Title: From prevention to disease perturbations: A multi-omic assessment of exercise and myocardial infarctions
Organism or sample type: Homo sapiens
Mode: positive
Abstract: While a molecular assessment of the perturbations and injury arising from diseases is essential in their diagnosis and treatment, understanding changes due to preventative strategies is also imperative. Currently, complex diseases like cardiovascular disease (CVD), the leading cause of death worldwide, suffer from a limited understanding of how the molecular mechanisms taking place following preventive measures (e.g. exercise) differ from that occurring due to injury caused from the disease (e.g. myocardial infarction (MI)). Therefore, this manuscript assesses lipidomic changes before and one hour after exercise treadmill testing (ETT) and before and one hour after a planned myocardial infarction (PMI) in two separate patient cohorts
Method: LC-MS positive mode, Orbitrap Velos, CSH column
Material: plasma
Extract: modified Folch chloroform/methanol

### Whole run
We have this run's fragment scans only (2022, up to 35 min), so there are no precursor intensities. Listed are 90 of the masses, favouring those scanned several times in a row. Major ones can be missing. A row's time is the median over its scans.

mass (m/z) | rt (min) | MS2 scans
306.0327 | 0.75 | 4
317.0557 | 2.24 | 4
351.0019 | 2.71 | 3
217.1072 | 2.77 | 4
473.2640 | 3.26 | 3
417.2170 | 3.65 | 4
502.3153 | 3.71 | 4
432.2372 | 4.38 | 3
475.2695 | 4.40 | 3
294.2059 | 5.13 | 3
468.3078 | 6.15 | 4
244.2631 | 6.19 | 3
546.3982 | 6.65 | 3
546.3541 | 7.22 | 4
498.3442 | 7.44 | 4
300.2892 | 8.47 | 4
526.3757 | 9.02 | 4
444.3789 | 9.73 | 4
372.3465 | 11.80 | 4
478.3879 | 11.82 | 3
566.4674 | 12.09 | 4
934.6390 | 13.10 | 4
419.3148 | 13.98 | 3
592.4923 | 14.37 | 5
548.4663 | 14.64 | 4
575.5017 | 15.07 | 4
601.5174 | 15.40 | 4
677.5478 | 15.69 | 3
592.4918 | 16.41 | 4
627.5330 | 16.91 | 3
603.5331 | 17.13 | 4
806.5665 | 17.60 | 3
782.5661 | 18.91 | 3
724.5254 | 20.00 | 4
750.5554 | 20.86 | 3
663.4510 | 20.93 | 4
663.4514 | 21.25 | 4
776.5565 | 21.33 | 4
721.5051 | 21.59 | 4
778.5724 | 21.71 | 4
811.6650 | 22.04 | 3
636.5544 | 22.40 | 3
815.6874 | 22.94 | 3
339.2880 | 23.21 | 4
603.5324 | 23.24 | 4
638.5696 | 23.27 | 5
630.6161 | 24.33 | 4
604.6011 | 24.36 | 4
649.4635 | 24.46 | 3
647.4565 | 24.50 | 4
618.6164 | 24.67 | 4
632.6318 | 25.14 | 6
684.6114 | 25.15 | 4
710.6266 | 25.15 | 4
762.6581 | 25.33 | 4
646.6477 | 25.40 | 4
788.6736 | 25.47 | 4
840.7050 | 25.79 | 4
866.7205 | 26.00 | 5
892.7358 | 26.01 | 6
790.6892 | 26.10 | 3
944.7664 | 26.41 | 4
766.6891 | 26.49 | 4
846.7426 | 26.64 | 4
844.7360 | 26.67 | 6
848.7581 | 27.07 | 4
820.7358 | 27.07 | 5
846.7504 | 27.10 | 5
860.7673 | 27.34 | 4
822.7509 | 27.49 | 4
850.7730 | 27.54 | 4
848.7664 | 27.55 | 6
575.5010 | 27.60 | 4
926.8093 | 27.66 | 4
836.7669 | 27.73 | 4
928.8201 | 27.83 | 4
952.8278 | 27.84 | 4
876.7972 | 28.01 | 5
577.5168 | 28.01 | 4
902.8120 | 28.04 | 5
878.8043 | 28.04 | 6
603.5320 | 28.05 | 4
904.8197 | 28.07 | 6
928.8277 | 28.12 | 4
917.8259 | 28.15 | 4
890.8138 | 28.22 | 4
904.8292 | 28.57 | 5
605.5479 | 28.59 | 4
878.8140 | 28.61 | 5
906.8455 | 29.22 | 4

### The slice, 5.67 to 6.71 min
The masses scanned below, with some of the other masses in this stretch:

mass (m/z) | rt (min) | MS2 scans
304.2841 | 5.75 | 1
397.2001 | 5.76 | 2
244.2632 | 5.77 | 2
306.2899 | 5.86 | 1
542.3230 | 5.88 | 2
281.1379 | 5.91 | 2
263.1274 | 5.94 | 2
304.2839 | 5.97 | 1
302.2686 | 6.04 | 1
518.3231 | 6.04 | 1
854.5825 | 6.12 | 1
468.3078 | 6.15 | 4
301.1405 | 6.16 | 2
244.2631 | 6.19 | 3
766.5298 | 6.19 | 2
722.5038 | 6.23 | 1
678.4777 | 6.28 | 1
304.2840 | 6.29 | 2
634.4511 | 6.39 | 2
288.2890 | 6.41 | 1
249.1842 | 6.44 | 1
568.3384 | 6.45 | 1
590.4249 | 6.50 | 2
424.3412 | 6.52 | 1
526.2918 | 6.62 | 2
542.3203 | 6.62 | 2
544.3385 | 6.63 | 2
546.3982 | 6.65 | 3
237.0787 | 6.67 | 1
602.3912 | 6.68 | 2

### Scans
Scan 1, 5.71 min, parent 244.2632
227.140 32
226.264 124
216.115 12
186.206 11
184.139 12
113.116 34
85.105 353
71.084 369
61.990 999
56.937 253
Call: Tentative composition C15H34NO+. A better scan would help confirm this. Some main peaks are unassigned, so the spectrum may be mixed.

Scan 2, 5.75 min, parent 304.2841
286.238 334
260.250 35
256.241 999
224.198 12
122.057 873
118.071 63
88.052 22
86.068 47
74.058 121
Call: Tentative composition C17H38NO3+. A better scan would help confirm this.

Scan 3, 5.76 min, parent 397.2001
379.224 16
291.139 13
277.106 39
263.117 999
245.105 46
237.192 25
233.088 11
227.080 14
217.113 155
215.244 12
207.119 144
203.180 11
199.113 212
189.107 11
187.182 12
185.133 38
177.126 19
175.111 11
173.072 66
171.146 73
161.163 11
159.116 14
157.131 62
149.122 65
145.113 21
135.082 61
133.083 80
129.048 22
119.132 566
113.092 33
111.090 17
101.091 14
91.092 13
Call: Composition C24H29O5+; not identified further. A better scan would help confirm this. Some main peaks are unassigned, so the spectrum may be mixed.

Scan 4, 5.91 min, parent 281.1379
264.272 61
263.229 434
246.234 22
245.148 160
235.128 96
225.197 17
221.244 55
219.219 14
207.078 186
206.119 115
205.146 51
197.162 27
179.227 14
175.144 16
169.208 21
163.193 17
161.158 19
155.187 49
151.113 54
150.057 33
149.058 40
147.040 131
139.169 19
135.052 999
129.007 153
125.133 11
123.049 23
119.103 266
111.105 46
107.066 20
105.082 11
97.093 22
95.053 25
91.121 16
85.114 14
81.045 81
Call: Composition C15H21O5+; not identified further. A better scan would help confirm this. Some main peaks are unassigned, so the spectrum may be mixed.

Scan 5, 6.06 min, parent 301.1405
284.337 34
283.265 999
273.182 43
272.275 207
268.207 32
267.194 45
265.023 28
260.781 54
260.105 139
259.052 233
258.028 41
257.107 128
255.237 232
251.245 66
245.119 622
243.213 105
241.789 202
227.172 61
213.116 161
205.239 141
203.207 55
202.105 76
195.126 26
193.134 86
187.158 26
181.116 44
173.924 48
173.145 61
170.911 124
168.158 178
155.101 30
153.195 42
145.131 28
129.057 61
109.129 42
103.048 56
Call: Tentative composition C16H22NaO4+. A better scan would help confirm this.

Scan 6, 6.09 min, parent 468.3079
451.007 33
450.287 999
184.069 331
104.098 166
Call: Composition C22H47NO7P+; not identified further. Some main peaks are unassigned, so the spectrum may be mixed.

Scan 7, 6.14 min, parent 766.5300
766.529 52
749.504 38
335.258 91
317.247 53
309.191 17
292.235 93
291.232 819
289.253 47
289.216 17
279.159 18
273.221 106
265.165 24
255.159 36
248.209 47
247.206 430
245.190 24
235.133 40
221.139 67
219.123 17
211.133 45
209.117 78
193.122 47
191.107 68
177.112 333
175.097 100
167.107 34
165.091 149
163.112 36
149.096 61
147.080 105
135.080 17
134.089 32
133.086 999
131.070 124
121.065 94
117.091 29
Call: [M+NH4]+ of C39H72O13; a weak lead is CCCCCCCCCc1ccc(OCCOCCOCCOCCOCCOCCOCCOCCOCCOCCOCCOCCO)cc1 or something close to it. (p = 0.53). Likely class: Phenol ethers.
Annotated peaks:
121.065 = C8H9O+
131.070 = C6H11O3+
133.086 = C6H13O3+
147.080 = C10H11O+
149.096 = C10H13O+
165.091 = C10H13O2+
175.097 = C8H15O4+
177.112 = C8H17O4+
191.107 = C12H15O2+
193.122 = C12H17O2+
209.117 = C12H17O3+
211.133 = C12H19O3+
221.139 = C10H21O5+
235.133 = C14H19O3+
247.206 = C17H27O+
273.221 = C19H29O+
289.253 = C20H33O+
291.232 = C19H31O2+
317.247 = C21H33O2+
335.258 = C21H35O3+
766.529 = C39H76NO13+ precursor
Candidates for C39H72O13 [M+NH4]+, with the chance of each:
CCCCCCCCCc1ccc(OCCOCCOCCOCCOCCOCCOCCOCCOCCOCCOCCOCCO)cc1 (0.36)
CCC(C)CCC(CC)c1ccc(OCCOCCOCCOCCOCCOCCOCCOCCOCCOCCOCCOCCO)cc1 (0.04)
CCCCCCC(C)(C)c1ccc(OCCOCCOCCOCCOCCOCCOCCOCCOCCOCCOCCOCCO)cc1 (0.03)
other (0.57)

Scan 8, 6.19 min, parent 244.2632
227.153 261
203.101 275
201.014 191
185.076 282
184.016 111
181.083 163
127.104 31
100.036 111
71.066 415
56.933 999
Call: Tentative composition C15H34NO+. Some main peaks are unassigned, so the spectrum may be mixed.

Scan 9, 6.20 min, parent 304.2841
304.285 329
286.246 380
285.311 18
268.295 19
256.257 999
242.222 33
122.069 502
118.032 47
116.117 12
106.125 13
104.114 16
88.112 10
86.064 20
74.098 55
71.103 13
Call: Tentative composition C17H38NO3+. A better scan would help confirm this. Some main peaks are unassigned, so the spectrum may be mixed.

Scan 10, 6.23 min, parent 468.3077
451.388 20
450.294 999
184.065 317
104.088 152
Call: Composition C22H47NO7P+; not identified further. A better scan would help confirm this.

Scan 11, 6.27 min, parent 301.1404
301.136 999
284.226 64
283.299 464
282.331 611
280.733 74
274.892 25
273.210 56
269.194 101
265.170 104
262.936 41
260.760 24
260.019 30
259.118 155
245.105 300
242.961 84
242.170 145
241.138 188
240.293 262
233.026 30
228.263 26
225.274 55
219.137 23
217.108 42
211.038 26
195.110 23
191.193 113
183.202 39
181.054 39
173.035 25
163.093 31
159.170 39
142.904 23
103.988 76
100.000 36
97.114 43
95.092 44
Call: Tentative composition C16H22NaO4+. This ion alone may not settle the call.

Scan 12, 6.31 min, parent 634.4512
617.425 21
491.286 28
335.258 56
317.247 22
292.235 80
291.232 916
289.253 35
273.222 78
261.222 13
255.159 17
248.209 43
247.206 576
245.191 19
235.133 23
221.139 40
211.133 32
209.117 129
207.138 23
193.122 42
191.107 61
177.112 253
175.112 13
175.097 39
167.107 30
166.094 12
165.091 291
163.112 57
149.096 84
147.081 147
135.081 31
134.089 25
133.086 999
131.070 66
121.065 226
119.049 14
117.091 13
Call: [M+NH4]+ of C33H60O10; best candidate, uncertain: Nonoxynol-9, CCCCCCCCCc1ccc(OCCOCCOCCOCCOCCOCCOCCOCCOCCO)cc1. (p = 0.53). Likely class: Phenol ethers.
Annotated peaks:
121.065 = C8H9O+
131.070 = C6H11O3+
133.086 = C6H13O3+
147.081 = C10H11O+
149.096 = C10H13O+
163.112 = C11H15O+
165.091 = C10H13O2+
177.112 = C8H17O4+
191.107 = C12H15O2+
193.122 = C12H17O2+
209.117 = C12H17O3+
247.206 = C17H27O+
273.222 = C19H29O+
291.232 = C19H31O2+
335.258 = C21H35O3+
Candidates for C33H60O10 [M+NH4]+, with the chance of each:
Nonoxynol-9, CCCCCCCCCc1ccc(OCCOCCOCCOCCOCCOCCOCCOCCOCCO)cc1 (0.53)
CCC(C)CCC(CC)c1ccc(OCCOCCOCCOCCOCCOCCOCCOCCOCCO)cc1 (0.07)
CCC(C)CC(C)(CC)c1ccc(OCCOCCOCCOCCOCCOCCOCCOCCOCCO)cc1 (0.06)
CCCCCCC(C)(C)c1ccc(OCCOCCOCCOCCOCCOCCOCCOCCOCCO)cc1 (0.05)
other (0.29)

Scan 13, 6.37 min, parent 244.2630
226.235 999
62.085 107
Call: Tentative composition C15H34NO+. A better scan would help confirm this. Some main peaks are unassigned, so the spectrum may be mixed.

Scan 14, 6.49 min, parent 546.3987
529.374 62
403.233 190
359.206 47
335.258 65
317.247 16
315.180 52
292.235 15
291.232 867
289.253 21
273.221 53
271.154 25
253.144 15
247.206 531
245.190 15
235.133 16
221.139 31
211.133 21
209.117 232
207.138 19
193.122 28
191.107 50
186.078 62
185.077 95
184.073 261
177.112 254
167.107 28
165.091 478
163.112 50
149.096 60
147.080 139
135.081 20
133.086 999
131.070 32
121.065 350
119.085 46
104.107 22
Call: [M+NH4]+ of C29H52O8; a weak lead is CCCCCCCCCc1ccc(OCCOCCOCCOCCOCCOCCOCCO)cc1 or something close to it. (p = 0.51).
Annotated peaks:
119.085 = C9H11+
121.065 = C8H9O+
147.080 = C10H11O+
149.096 = C10H13O+
163.112 = C11H15O+
165.091 = C10H13O2+
191.107 = C12H15O2+
209.117 = C12H17O3+
247.206 = C17H27O+
273.221 = C19H29O+
291.232 = C19H31O2+
315.180 = C16H27O6+
359.206 = C18H31O7+ (C11H25NO lost)
403.233 = C20H35O8+ (C9H21N lost)
529.374 = C29H53O8+ (NH3 lost)
Candidates for C29H52O8 [M+NH4]+, with the chance of each:
CCCCCCCCCc1ccc(OCCOCCOCCOCCOCCOCCOCCO)cc1 (0.21)
CCCCCCC(C)(C)c1ccc(OCCOCCOCCOCCOCCOCCOCCO)cc1 (0.17)
other (0.62)

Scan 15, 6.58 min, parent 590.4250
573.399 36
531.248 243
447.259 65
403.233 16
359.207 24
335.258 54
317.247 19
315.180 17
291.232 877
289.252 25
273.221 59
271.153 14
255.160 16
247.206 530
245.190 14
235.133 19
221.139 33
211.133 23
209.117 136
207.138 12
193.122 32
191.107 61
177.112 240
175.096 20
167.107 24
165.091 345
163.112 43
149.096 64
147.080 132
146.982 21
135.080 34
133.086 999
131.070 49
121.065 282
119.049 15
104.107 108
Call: [M+NH4]+ of C31H56O9; a weak lead is CCCCCCCCCc1ccc(OCCOCCOCCOCCOCCOCCOCCOCCO)cc1 or something close to it. (p = 0.52). Likely class: Phenol ethers.
Annotated peaks:
121.065 = C8H9O+
131.070 = C6H11O3+
147.080 = C10H11O+
149.096 = C10H13O+
163.112 = C11H15O+
165.091 = C10H13O2+
191.107 = C12H15O2+
209.117 = C12H17O3+
247.206 = C17H27O+
273.221 = C19H29O+
291.232 = C19H31O2+
447.259 = C22H39O9+ (C9H21N lost)
Candidates for C31H56O9 [M+NH4]+, with the chance of each:
CCCCCCCCCc1ccc(OCCOCCOCCOCCOCCOCCOCCOCCO)cc1 (0.40)
CCCCCCC(C)(C)c1ccc(OCCOCCOCCOCCOCCOCCOCCOCCO)cc1 (0.08)
CCCCC(CCCC)c1ccc(OCCOCCOCCOCCOCCOCCOCCOCCO)cc1 (0.04)
CCC(C)CCC(CC)c1ccc(OCCOCCOCCOCCOCCOCCOCCOCCO)cc1 (0.04)
other (0.44)

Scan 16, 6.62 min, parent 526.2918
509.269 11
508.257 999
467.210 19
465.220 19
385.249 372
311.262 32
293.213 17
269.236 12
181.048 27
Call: Composition C27H45NO7P+; not identified further. (p = 0.98). Likely class: Glycerophospholipids. A better scan would help confirm this.
Annotated peaks:
385.249 = C21H38O4P+ (C6H7NO3 lost)
508.257 = C27H41O7P+•

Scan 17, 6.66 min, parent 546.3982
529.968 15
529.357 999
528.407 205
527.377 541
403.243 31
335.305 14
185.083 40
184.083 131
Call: Composition C29H56NO8+; not identified further. A better scan would help confirm this.

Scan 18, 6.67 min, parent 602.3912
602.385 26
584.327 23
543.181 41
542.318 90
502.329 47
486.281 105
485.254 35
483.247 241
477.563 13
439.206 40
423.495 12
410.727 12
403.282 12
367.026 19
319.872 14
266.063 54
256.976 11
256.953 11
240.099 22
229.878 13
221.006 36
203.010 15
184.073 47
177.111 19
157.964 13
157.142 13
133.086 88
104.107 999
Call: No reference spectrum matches. No formula scored well. Low-mass fragments fit 133.086 C6H13O3+, 104.107 C5H14NO+.

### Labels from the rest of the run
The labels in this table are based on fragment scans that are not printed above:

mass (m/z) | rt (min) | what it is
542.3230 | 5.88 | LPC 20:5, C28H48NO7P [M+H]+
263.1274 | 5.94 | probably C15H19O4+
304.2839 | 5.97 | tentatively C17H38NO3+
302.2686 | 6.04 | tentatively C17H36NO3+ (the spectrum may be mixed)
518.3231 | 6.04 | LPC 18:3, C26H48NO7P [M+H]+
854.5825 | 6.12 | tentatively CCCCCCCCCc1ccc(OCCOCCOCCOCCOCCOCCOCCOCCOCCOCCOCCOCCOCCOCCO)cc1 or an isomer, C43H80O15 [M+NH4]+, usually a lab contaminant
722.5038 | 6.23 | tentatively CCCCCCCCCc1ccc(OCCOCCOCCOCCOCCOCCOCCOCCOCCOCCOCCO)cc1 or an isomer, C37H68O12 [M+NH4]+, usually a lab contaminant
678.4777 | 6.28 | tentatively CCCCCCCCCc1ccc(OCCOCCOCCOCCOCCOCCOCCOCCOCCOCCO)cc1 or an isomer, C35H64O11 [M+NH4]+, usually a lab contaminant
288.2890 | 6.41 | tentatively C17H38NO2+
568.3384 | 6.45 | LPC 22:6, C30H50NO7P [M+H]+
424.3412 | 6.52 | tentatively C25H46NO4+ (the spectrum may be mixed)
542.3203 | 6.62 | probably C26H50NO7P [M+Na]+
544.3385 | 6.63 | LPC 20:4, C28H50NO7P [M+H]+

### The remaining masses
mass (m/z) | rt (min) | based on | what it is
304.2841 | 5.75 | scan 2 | tentatively C17H38NO3+
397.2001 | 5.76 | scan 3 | probably C24H29O5+ (the spectrum may be mixed)
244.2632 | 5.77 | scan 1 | tentatively C15H34NO+ (the spectrum may be mixed)
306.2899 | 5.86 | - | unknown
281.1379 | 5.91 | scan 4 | probably C15H21O5+ (the spectrum may be mixed)
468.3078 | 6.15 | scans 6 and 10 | probably C22H47NO7P+ (the spectrum may be mixed)
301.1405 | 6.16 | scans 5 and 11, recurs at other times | tentatively C16H22NaO4+ (perhaps background, or a peak's tail)
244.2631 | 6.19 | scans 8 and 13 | tentatively C15H34NO+ (the spectrum may be mixed)
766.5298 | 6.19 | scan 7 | tentatively CCCCCCCCCc1ccc(OCCOCCOCCOCCOCCOCCOCCOCCOCCOCCOCCOCCO)cc1 or an isomer, C39H72O13 [M+NH4]+, usually a lab contaminant
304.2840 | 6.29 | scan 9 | tentatively C17H38NO3+ (the spectrum may be mixed)
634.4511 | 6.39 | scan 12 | tentatively Nonoxynol-9, C33H60O10 [M+NH4]+, usually a lab contaminant
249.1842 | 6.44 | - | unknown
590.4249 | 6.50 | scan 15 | tentatively CCCCCCCCCc1ccc(OCCOCCOCCOCCOCCOCCOCCOCCO)cc1 or an isomer, C31H56O9 [M+NH4]+, usually a lab contaminant
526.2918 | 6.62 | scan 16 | probably C27H45NO7P+
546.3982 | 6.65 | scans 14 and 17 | tentatively CCCCCCCCCc1ccc(OCCOCCOCCOCCOCCOCCOCCO)cc1 or an isomer, C29H52O8 [M+NH4]+, usually a lab contaminant
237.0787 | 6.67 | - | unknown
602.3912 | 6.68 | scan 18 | unknown